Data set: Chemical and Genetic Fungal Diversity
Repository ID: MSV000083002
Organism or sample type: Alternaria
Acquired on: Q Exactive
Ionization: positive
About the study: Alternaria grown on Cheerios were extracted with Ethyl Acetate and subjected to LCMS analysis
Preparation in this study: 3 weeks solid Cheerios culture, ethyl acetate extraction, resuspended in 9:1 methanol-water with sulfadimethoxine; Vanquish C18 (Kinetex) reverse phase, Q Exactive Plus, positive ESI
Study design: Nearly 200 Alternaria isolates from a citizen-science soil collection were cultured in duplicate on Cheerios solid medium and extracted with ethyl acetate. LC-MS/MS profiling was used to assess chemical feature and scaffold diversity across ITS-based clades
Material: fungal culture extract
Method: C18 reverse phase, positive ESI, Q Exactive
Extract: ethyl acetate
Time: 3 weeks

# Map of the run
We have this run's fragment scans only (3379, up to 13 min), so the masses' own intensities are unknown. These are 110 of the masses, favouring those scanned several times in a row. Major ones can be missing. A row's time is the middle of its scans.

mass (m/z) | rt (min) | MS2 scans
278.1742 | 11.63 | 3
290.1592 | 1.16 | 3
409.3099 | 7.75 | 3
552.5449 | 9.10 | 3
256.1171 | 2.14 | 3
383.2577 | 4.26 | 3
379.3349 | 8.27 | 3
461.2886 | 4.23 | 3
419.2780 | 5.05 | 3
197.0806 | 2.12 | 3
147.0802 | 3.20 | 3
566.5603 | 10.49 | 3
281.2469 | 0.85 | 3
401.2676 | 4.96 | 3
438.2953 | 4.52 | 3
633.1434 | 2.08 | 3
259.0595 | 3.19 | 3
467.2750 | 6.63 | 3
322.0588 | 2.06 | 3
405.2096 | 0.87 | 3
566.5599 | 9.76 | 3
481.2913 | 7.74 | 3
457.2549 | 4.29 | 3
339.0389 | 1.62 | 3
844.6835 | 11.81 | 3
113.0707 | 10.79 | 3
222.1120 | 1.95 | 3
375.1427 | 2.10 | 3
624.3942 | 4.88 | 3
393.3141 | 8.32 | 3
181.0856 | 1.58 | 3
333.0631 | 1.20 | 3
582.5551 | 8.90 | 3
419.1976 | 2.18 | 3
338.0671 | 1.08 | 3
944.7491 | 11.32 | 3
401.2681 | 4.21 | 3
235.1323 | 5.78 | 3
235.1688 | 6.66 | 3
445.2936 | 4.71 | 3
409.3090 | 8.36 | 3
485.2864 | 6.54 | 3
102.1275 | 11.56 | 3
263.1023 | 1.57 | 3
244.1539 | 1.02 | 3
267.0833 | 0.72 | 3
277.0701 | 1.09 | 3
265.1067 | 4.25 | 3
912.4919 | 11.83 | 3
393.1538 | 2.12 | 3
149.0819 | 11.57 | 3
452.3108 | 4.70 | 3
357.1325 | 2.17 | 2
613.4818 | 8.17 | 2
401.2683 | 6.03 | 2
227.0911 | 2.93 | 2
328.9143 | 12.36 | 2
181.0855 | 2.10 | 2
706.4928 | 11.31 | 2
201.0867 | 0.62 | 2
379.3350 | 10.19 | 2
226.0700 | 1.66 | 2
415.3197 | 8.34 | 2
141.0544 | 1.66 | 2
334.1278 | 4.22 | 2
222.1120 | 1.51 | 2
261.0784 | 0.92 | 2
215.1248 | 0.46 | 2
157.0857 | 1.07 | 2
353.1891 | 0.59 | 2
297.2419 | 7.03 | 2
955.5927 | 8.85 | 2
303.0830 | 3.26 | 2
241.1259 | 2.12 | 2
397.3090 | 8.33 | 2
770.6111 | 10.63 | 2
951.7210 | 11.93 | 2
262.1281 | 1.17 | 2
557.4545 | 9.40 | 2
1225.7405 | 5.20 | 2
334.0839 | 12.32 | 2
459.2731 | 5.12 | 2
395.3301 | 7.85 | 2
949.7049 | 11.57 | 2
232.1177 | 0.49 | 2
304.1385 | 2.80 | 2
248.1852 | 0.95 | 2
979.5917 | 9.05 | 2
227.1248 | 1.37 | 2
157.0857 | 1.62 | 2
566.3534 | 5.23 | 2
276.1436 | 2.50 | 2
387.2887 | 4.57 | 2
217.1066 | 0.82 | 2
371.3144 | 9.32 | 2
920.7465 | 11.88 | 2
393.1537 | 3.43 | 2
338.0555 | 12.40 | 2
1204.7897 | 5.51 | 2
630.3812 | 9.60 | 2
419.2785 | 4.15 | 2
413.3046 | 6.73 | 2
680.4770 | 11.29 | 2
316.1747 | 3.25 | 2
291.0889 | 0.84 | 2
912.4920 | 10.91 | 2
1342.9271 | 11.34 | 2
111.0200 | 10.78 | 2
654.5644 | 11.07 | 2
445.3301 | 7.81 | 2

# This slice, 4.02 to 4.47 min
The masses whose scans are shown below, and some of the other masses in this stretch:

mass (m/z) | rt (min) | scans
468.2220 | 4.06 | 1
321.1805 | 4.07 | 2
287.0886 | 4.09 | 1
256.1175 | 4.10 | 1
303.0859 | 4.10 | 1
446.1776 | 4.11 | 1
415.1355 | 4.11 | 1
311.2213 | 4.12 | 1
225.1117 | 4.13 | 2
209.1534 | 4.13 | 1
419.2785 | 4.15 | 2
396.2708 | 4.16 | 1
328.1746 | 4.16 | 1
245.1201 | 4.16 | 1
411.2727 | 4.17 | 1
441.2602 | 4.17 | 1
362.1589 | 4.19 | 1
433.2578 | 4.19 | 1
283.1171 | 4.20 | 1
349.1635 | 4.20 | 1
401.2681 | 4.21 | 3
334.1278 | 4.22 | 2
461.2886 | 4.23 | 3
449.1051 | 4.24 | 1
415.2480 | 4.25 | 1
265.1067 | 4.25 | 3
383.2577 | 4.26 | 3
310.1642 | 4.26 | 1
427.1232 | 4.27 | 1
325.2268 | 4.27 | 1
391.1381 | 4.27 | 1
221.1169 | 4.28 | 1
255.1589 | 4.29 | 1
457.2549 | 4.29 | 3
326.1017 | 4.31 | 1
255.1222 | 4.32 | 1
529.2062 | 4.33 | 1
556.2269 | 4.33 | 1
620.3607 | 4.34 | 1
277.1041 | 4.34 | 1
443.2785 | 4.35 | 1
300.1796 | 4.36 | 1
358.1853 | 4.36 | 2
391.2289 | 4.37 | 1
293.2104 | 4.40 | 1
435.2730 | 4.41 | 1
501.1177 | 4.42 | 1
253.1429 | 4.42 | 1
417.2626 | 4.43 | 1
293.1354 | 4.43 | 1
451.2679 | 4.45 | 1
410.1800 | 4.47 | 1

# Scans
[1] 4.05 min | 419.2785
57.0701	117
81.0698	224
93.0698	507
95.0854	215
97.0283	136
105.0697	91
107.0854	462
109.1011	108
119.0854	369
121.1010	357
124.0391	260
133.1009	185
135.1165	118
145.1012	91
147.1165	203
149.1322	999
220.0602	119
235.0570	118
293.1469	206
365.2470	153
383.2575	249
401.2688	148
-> Ion formula C25H39O5+; adduct and structure open.
Fragment ions:
m/z 401.2688 C25H37O4+
m/z 383.2575 C25H35O3+
m/z 365.2470 C25H33O2+
m/z 149.1322 C11H17+
m/z 147.1165 C11H15+
m/z 145.1012 C11H13+
m/z 135.1165 C10H15+
m/z 133.1009 C10H13+
m/z 121.1010 C9H13+
m/z 119.0854 C9H11+
m/z 109.1011 C8H13+
m/z 107.0854 C8H11+
m/z 105.0697 C8H9+
m/z 97.0283 C5H5O2+
m/z 95.0854 C7H11+
m/z 93.0698 C7H9+
m/z 81.0698 C6H9+
m/z 57.0701 C4H9+

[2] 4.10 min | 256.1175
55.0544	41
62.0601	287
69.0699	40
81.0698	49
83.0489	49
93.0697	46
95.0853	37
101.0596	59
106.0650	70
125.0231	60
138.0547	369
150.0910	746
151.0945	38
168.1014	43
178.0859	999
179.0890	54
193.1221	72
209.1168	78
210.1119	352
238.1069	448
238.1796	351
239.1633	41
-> Likely formula C12H17NO5 ([M+H]+, ion C12H18NO5+).
Fragment ions:
m/z 238.1069 C12H16NO4+
m/z 210.1119 C11H16NO3+
m/z 178.0859 C10H12NO2+
m/z 168.1014 C9H14NO2+
m/z 150.0910 C9H12NO+
m/z 138.0547 C7H8NO2+
m/z 125.0231 C6H5O3+
m/z 106.0650 C7H8N+
m/z 101.0596 C5H9O2+
m/z 93.0697 C7H9+
m/z 83.0489 C5H7O+
m/z 81.0698 C6H9+
m/z 62.0601 C2H8NO+
m/z 55.0544 C4H7+

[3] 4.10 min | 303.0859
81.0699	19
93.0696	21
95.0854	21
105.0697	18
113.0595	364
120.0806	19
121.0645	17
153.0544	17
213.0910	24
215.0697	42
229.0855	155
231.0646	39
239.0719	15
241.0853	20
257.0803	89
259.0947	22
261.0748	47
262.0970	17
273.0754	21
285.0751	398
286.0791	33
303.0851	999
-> Likely formula C16H14O6 ([M+H]+, ion C16H15O6+).
Fragment ions:
m/z 303.0851 C16H15O6+ (precursor)
m/z 285.0751 C16H13O5+
m/z 273.0754 C15H13O5+
m/z 261.0748 C14H13O5+
m/z 257.0803 C15H13O4+
m/z 241.0853 C15H13O3+
m/z 231.0646 C13H11O4+
m/z 229.0855 C14H13O3+
m/z 215.0697 C13H11O3+
m/z 213.0910 C14H13O2+
m/z 153.0544 C8H9O3+
m/z 121.0645 C8H9O+
m/z 113.0595 C6H9O2+
m/z 105.0697 C8H9+
m/z 93.0696 C7H9+
m/z 81.0699 C6H9+

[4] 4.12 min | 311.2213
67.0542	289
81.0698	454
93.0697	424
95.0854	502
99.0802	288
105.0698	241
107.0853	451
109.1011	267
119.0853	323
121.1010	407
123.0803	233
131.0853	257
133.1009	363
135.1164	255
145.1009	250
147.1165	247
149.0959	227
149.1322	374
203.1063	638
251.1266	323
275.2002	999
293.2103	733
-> Formula only (level 4): ion C18H31O4+; adduct uncertain.
Fragment ions:
m/z 293.2103 C18H29O3+
m/z 275.2002 C18H27O2+
m/z 149.1322 C11H17+
m/z 149.0959 C10H13O+
m/z 147.1165 C11H15+
m/z 145.1009 C11H13+
m/z 135.1164 C10H15+
m/z 133.1009 C10H13+
m/z 131.0853 C10H11+
m/z 123.0803 C8H11O+
m/z 121.1010 C9H13+
m/z 119.0853 C9H11+
m/z 109.1011 C8H13+
m/z 107.0853 C8H11+
m/z 105.0698 C8H9+
m/z 99.0802 C6H11O+
m/z 95.0854 C7H11+
m/z 93.0697 C7H9+
m/z 81.0698 C6H9+
m/z 67.0542 C5H7+

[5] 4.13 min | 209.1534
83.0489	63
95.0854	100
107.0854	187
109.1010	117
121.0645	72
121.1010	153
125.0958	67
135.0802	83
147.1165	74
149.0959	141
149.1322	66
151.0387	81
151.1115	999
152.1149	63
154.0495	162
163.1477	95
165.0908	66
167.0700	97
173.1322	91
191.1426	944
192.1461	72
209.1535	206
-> Ion formula C13H21O2+; adduct and structure open.
Fragment ions:
m/z 209.1535 C13H21O2+ (precursor)
m/z 191.1426 C13H19O+
m/z 173.1322 C13H17+
m/z 165.0908 C10H13O2+
m/z 163.1477 C12H19+
m/z 151.1115 C10H15O+
m/z 149.1322 C11H17+
m/z 149.0959 C10H13O+
m/z 147.1165 C11H15+
m/z 135.0802 C9H11O+
m/z 125.0958 C8H13O+
m/z 121.1010 C9H13+
m/z 121.0645 C8H9O+
m/z 109.1010 C8H13+
m/z 107.0854 C8H11+
m/z 95.0854 C7H11+
m/z 83.0489 C5H7O+

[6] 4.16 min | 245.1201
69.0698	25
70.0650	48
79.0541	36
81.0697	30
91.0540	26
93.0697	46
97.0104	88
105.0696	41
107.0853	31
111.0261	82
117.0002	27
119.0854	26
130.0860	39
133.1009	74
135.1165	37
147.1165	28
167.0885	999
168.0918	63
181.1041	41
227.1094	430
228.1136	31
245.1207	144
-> Ion formula C12H21O3S+; adduct and structure open.
Fragment ions:
m/z 245.1207 C12H21O3S+ (precursor)
m/z 227.1094 C12H19O2S+
m/z 181.1041 C11H17S+
m/z 167.0885 C10H15S+
m/z 133.1009 C10H13+
m/z 111.0261 C6H7S+
m/z 105.0696 C8H9+
m/z 97.0104 C5H5S+
m/z 93.0697 C7H9+

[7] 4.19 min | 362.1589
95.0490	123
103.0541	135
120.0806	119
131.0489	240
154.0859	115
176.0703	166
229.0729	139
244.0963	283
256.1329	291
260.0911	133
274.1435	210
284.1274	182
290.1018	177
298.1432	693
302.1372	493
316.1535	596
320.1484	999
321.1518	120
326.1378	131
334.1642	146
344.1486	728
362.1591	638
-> Likely formula C19H23NO6 ([M+H]+, ion C19H24NO6+).
Fragment ions:
m/z 362.1591 C19H24NO6+ (precursor)
m/z 344.1486 C19H22NO5+
m/z 334.1642 C18H24NO5+
m/z 326.1378 C19H20NO4+
m/z 320.1484 C17H22NO5+
m/z 316.1535 C18H22NO4+
m/z 302.1372 C17H20NO4+
m/z 298.1432 C18H20NO3+
m/z 290.1018 C15H16NO5+
m/z 284.1274 C17H18NO3+
m/z 274.1435 C16H20NO3+
m/z 260.0911 C14H14NO4+
m/z 256.1329 C16H18NO2+
m/z 244.0963 C14H14NO3+
m/z 229.0729 C13H11NO3+•
m/z 176.0703 C10H10NO2+
m/z 154.0859 C8H12NO2+
m/z 131.0489 C9H7O+
m/z 120.0806 C8H10N+
m/z 103.0541 C8H7+
m/z 95.0490 C6H7O+

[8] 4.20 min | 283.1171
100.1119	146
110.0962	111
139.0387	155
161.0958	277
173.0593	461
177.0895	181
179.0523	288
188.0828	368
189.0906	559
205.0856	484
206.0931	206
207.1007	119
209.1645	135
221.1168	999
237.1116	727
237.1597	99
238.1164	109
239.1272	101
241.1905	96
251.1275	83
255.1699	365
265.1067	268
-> Likely formula C14H18O6 ([M+H]+, ion C14H19O6+).
Fragment ions:
m/z 265.1067 C14H17O5+
m/z 239.1272 C13H19O4+
m/z 237.1116 C13H17O4+
m/z 221.1168 C13H17O3+
m/z 207.1007 C12H15O3+
m/z 206.0931 C12H14O3+•
m/z 205.0856 C12H13O3+
m/z 189.0906 C12H13O2+
m/z 188.0828 C12H12O2+•
m/z 173.0593 C11H9O2+
m/z 161.0958 C11H13O+
m/z 139.0387 C7H7O3+

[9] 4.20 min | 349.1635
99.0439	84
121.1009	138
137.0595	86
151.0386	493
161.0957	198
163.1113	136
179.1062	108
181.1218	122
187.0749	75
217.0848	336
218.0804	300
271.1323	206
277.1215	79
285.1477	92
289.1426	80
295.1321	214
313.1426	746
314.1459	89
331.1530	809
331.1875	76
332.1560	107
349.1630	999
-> Likely formula C19H24O6 ([M+H]+, ion C19H25O6+).
Fragment ions:
m/z 349.1630 C19H25O6+ (precursor)
m/z 331.1530 C19H23O5+
m/z 313.1426 C19H21O4+
m/z 295.1321 C19H19O3+
m/z 289.1426 C17H21O4+
m/z 285.1477 C18H21O3+
m/z 277.1215 C19H17O2+
m/z 271.1323 C17H19O3+
m/z 217.0848 C13H13O3+
m/z 187.0749 C12H11O2+
m/z 181.1218 C11H17O2+
m/z 179.1062 C11H15O2+
m/z 163.1113 C11H15O+
m/z 161.0957 C11H13O+
m/z 151.0386 C8H7O3+
m/z 137.0595 C8H9O2+
m/z 121.1009 C9H13+
m/z 99.0439 C5H7O2+

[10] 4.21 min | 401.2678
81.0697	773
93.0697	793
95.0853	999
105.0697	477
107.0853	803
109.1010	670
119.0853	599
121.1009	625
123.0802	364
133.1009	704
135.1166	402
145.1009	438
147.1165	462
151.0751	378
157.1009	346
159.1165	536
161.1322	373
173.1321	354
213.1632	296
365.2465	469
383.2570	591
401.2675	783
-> Ion formula C25H37O4+; adduct and structure open.
Fragment ions:
m/z 401.2675 C25H37O4+ (precursor)
m/z 383.2570 C25H35O3+
m/z 365.2465 C25H33O2+
m/z 213.1632 C16H21+
m/z 173.1321 C13H17+
m/z 161.1322 C12H17+
m/z 159.1165 C12H15+
m/z 157.1009 C12H13+
m/z 151.0751 C9H11O2+
m/z 147.1165 C11H15+
m/z 145.1009 C11H13+
m/z 135.1166 C10H15+
m/z 133.1009 C10H13+
m/z 123.0802 C8H11O+
m/z 121.1009 C9H13+
m/z 119.0853 C9H11+
m/z 109.1010 C8H13+
m/z 107.0853 C8H11+
m/z 105.0697 C8H9+
m/z 95.0853 C7H11+
m/z 93.0697 C7H9+
m/z 81.0697 C6H9+

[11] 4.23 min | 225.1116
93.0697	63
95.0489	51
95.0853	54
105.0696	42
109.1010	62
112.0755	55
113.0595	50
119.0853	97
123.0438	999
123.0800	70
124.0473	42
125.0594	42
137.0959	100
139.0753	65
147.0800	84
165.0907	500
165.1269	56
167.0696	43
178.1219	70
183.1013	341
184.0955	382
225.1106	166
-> Likely formula C12H16O4 ([M+H]+, ion C12H17O4+).
Fragment ions:
m/z 225.1106 C12H17O4+ (precursor)
m/z 183.1013 C10H15O3+
m/z 167.0696 C9H11O3+
m/z 165.0907 C10H13O2+
m/z 147.0800 C10H11O+
m/z 139.0753 C8H11O2+
m/z 137.0959 C9H13O+
m/z 125.0594 C7H9O2+
m/z 123.0800 C8H11O+
m/z 123.0438 C7H7O2+
m/z 119.0853 C9H11+
m/z 113.0595 C6H9O2+
m/z 109.1010 C8H13+
m/z 105.0696 C8H9+
m/z 95.0853 C7H11+
m/z 95.0489 C6H7O+
m/z 93.0697 C7H9+

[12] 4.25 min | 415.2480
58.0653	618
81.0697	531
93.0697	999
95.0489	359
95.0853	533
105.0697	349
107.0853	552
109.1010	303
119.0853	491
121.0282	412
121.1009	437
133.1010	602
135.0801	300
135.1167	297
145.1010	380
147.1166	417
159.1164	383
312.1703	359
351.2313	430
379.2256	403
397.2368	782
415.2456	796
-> Losses from the precursor: H2O to 397.2368, CH2O2 + H2O to 351.2313. Low-mass fragments fit 159.1164 C12H15+, 147.1166 C11H15+, 145.1010 C11H13+, 135.1167 C10H15+, 135.0801 C9H11O+, 133.1010 C10H13+, 121.1009 C9H13+, 119.0853 C9H11+, 109.1010 C8H13+, 107.0853 C8H11+, 105.0697 C8H9+, 95.0853 C7H11+, 95.0489 C6H7O+, 93.0697 C7H9+, 81.0697 C6H9+, 58.0653 C3H8N+.

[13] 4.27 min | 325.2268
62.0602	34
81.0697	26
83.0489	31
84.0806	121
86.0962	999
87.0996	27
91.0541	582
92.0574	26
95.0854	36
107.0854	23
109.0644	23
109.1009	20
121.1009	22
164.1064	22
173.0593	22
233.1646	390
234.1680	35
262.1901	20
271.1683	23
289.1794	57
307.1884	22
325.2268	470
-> Level 2: Denatonium | C21H29N2O | [M]+ | CC[N+](CC)(CC(=O)Nc1c(C)cccc1C)Cc1ccccc1.
Fragment ions:
m/z 325.2268 C21H29N2O+ (precursor)
m/z 233.1646 C14H21N2O+
m/z 91.0541 C7H7+ benzyl/tropylium
m/z 86.0962 C5H12N+
m/z 84.0806 C5H10N+

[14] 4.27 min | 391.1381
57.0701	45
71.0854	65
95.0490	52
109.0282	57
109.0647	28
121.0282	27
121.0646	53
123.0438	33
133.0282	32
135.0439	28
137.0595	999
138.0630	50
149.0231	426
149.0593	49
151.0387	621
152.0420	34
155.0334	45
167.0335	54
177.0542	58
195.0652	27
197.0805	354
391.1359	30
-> Ion formula C20H23O8+; adduct and structure open.
Fragment ions:
m/z 391.1359 C20H23O8+ (precursor)
m/z 197.0805 C10H13O4+
m/z 177.0542 C10H9O3+
m/z 167.0335 C8H7O4+
m/z 155.0334 C7H7O4+
m/z 151.0387 C8H7O3+
m/z 149.0593 C9H9O2+
m/z 149.0231 C8H5O3+
m/z 137.0595 C8H9O2+
m/z 121.0646 C8H9O+
m/z 109.0282 C6H5O2+
m/z 95.0490 C6H7O+
m/z 71.0854 C5H11+
m/z 57.0701 C4H9+

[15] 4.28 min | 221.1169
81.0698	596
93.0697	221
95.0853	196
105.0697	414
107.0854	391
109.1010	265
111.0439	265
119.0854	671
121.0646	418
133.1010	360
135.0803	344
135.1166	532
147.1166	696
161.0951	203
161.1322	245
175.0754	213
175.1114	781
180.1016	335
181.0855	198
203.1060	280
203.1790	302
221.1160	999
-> Ion formula C13H17O3+; adduct and structure open.
Fragment ions:
m/z 221.1160 C13H17O3+ (precursor)
m/z 203.1060 C13H15O2+
m/z 181.0855 C10H13O3+
m/z 175.1114 C12H15O+
m/z 175.0754 C11H11O2+
m/z 161.0951 C11H13O+
m/z 147.1166 C11H15+
m/z 135.1166 C10H15+
m/z 135.0803 C9H11O+
m/z 133.1010 C10H13+
m/z 121.0646 C8H9O+
m/z 119.0854 C9H11+
m/z 111.0439 C6H7O2+
m/z 109.1010 C8H13+
m/z 107.0854 C8H11+
m/z 105.0697 C8H9+
m/z 95.0853 C7H11+
m/z 93.0697 C7H9+
m/z 81.0698 C6H9+

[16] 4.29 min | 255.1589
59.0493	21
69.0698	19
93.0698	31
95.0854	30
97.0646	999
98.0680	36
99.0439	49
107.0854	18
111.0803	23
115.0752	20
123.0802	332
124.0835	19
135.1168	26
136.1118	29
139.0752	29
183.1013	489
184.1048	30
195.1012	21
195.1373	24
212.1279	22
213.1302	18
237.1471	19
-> Best ion formula, uncertain: C14H23O4+.
Fragment ions:
m/z 183.1013 C10H15O3+
m/z 123.0802 C8H11O+
m/z 99.0439 C5H7O2+
m/z 97.0646 C6H9O+

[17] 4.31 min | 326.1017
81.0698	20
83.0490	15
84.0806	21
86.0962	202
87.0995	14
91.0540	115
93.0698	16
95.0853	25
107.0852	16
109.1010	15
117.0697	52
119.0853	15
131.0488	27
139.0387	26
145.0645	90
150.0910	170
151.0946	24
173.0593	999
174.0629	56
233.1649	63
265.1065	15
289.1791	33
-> Ion formula C18H16NO5+; adduct and structure open.
Fragment ions:
m/z 173.0593 C11H9O2+
m/z 145.0645 C10H9O+
m/z 117.0697 C9H9+
m/z 91.0540 C7H7+

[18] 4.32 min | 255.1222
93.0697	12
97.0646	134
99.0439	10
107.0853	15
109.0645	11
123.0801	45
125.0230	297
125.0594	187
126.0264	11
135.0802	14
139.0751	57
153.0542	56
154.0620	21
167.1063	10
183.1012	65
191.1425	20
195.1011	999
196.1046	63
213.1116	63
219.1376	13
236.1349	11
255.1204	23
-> Likely formula C13H18O5 ([M+H]+, ion C13H19O5+).
Fragment ions:
m/z 255.1204 C13H19O5+ (precursor)
m/z 213.1116 C11H17O4+
m/z 195.1011 C11H15O3+
m/z 183.1012 C10H15O3+
m/z 153.0542 C8H9O3+
m/z 139.0751 C8H11O2+
m/z 125.0594 C7H9O2+
m/z 125.0230 C6H5O3+
m/z 123.0801 C8H11O+
m/z 97.0646 C6H9O+

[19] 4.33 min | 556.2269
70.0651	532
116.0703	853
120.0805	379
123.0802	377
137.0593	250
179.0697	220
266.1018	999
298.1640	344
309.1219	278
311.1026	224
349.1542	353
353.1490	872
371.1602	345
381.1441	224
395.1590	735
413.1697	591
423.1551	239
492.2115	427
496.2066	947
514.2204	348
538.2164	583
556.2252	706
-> Likely formula C28H33N3O9 ([M+H]+, ion C28H34N3O9+). Class: Carboxylic acids and derivatives.
Fragment ions:
m/z 556.2252 C28H34N3O9+ (precursor)
m/z 538.2164 C28H32N3O8+
m/z 496.2066 C26H30N3O7+
m/z 492.2115 C27H30N3O6+
m/z 423.1551 C23H23N2O6+
m/z 413.1697 C22H25N2O6+
m/z 395.1590 C22H23N2O5+
m/z 381.1441 C21H21N2O5+
m/z 371.1602 C20H23N2O5+
m/z 353.1490 C20H21N2O4+
m/z 349.1542 C21H21N2O3+
m/z 311.1026 C17H15N2O4+
m/z 309.1219 C18H17N2O3+
m/z 298.1640 C15H24NO5+
m/z 266.1018 C13H16NO5+
m/z 179.0697 C10H11O3+
m/z 137.0593 C8H9O2+
m/z 123.0802 C8H11O+
m/z 120.0805 C8H10N+
m/z 116.0703 C5H10NO2+
m/z 70.0651 C4H8N+

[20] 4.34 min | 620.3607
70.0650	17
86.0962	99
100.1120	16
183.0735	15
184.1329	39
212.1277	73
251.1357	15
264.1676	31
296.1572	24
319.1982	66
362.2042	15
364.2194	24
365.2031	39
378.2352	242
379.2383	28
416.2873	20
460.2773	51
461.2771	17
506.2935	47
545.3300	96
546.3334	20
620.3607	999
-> Likely formula C29H51N5O8 ([M+Na]+, ion C29H51N5NaO8+). Class: Carboxylic acids and derivatives.
Fragment ions:
m/z 620.3607 C29H51N5NaO8+ (precursor)
m/z 545.3300 C27H46N4NaO6+
m/z 506.2935 C23H41N5NaO6+
m/z 362.2042 C17H29N3NaO4+
m/z 319.1982 C16H28N2NaO3+
m/z 296.1572 C12H23N3NaO4+
m/z 264.1676 C12H23N3NaO2+
m/z 251.1357 C11H20N2NaO3+
m/z 212.1277 C11H18NO3+
m/z 184.1329 C10H18NO2+
m/z 183.0735 C6H12N2NaO3+
m/z 100.1120 C6H14N+
m/z 86.0962 C5H12N+
m/z 70.0650 C4H8N+

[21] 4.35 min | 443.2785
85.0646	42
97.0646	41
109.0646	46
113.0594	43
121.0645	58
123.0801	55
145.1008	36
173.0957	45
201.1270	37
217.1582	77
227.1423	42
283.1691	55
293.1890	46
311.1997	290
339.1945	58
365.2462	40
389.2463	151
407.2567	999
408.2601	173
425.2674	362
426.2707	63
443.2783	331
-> Ion formula C27H39O5+; adduct and structure open.
Fragment ions:
m/z 443.2783 C27H39O5+ (precursor)
m/z 425.2674 C27H37O4+
m/z 407.2567 C27H35O3+
m/z 389.2463 C27H33O2+
m/z 339.1945 C22H27O3+
m/z 311.1997 C21H27O2+
m/z 293.1890 C21H25O+
m/z 283.1691 C19H23O2+
m/z 227.1423 C16H19O+
m/z 217.1582 C15H21O+
m/z 173.0957 C12H13O+
m/z 123.0801 C8H11O+
m/z 121.0645 C8H9O+
m/z 113.0594 C6H9O2+
m/z 109.0646 C7H9O+
m/z 97.0646 C6H9O+
m/z 85.0646 C5H9O+

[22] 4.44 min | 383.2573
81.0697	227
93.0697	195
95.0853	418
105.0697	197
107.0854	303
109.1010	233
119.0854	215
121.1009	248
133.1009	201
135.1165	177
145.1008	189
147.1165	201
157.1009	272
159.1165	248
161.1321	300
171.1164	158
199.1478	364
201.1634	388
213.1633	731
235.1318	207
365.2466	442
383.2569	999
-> Best ion formula, uncertain: C25H35O3+.
Fragment ions:
m/z 383.2569 C25H35O3+ (precursor)
m/z 365.2466 C25H33O2+
m/z 235.1318 C14H19O3+
m/z 213.1633 C16H21+
m/z 201.1634 C15H21+
m/z 199.1478 C15H19+
m/z 171.1164 C13H15+
m/z 161.1321 C12H17+
m/z 159.1165 C12H15+
m/z 157.1009 C12H13+
m/z 147.1165 C11H15+
m/z 145.1008 C11H13+
m/z 135.1165 C10H15+
m/z 133.1009 C10H13+
m/z 121.1009 C9H13+
m/z 119.0854 C9H11+
m/z 109.1010 C8H13+
m/z 107.0854 C8H11+
m/z 105.0697 C8H9+
m/z 95.0853 C7H11+
m/z 93.0697 C7H9+
m/z 81.0697 C6H9+

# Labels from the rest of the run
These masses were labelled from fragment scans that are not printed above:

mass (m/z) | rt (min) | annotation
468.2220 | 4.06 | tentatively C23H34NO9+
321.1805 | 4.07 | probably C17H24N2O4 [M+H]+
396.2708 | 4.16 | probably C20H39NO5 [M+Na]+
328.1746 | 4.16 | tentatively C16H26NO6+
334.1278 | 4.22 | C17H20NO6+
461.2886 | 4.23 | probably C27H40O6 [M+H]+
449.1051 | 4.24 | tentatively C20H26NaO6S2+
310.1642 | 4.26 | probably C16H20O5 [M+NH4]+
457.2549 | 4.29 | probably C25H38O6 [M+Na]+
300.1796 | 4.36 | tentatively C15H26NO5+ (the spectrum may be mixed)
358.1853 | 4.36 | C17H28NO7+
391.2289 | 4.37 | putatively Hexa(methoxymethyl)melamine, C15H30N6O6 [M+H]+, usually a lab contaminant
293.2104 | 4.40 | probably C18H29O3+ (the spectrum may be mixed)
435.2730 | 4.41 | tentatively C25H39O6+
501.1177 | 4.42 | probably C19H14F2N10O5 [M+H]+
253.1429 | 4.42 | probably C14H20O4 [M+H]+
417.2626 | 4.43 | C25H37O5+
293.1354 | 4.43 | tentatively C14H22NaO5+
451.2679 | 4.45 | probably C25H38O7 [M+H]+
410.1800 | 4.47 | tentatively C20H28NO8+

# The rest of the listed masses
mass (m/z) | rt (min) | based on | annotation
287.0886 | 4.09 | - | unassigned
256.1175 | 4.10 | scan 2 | probably C12H17NO5 [M+H]+
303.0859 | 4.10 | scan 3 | probably C16H14O6 [M+H]+
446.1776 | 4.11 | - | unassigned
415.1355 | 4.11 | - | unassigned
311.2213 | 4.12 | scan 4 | C18H31O4+
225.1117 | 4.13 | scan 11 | probably C12H16O4 [M+H]+
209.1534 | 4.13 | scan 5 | C13H21O2+
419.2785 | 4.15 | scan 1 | C25H39O5+
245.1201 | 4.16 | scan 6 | C12H21O3S+
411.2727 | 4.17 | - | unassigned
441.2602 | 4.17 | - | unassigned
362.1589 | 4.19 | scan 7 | probably C19H23NO6 [M+H]+
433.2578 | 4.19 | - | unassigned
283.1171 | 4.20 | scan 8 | probably C14H18O6 [M+H]+
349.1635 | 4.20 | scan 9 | probably C19H24O6 [M+H]+
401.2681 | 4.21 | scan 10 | C25H37O4+
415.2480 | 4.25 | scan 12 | unassigned
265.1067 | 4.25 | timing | probably [M+H-H2O]+ of the molecule that gives 283.1171 (C14H18O6)
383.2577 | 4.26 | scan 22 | tentatively C25H35O3+
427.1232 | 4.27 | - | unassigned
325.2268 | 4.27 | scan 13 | putatively Denatonium, C21H29N2O [M]+, usually a lab contaminant
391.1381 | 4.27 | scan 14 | C20H23O8+
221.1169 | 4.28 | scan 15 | C13H17O3+
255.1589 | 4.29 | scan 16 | tentatively C14H23O4+
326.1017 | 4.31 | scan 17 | C18H16NO5+
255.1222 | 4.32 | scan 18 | probably C13H18O5 [M+H]+
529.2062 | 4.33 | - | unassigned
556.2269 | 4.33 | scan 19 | probably C28H33N3O9 [M+H]+
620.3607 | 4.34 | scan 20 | probably C29H51N5O8 [M+Na]+
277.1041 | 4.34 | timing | probably [M+Na]+ of the molecule that gives 255.1222 (C13H18O5)
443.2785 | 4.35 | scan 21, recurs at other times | C27H39O5+ (perhaps background, or a peak's tail)

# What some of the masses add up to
- At 4.20 min, 2 masses probably come from one molecule, C14H18O6: 283.1171 [M+H]+ and 265.1067 [M+H-H2O]+.
- At 4.32 min, 2 masses probably come from one molecule, C13H18O5: 255.1222 [M+H]+ and 277.1041 [M+Na]+.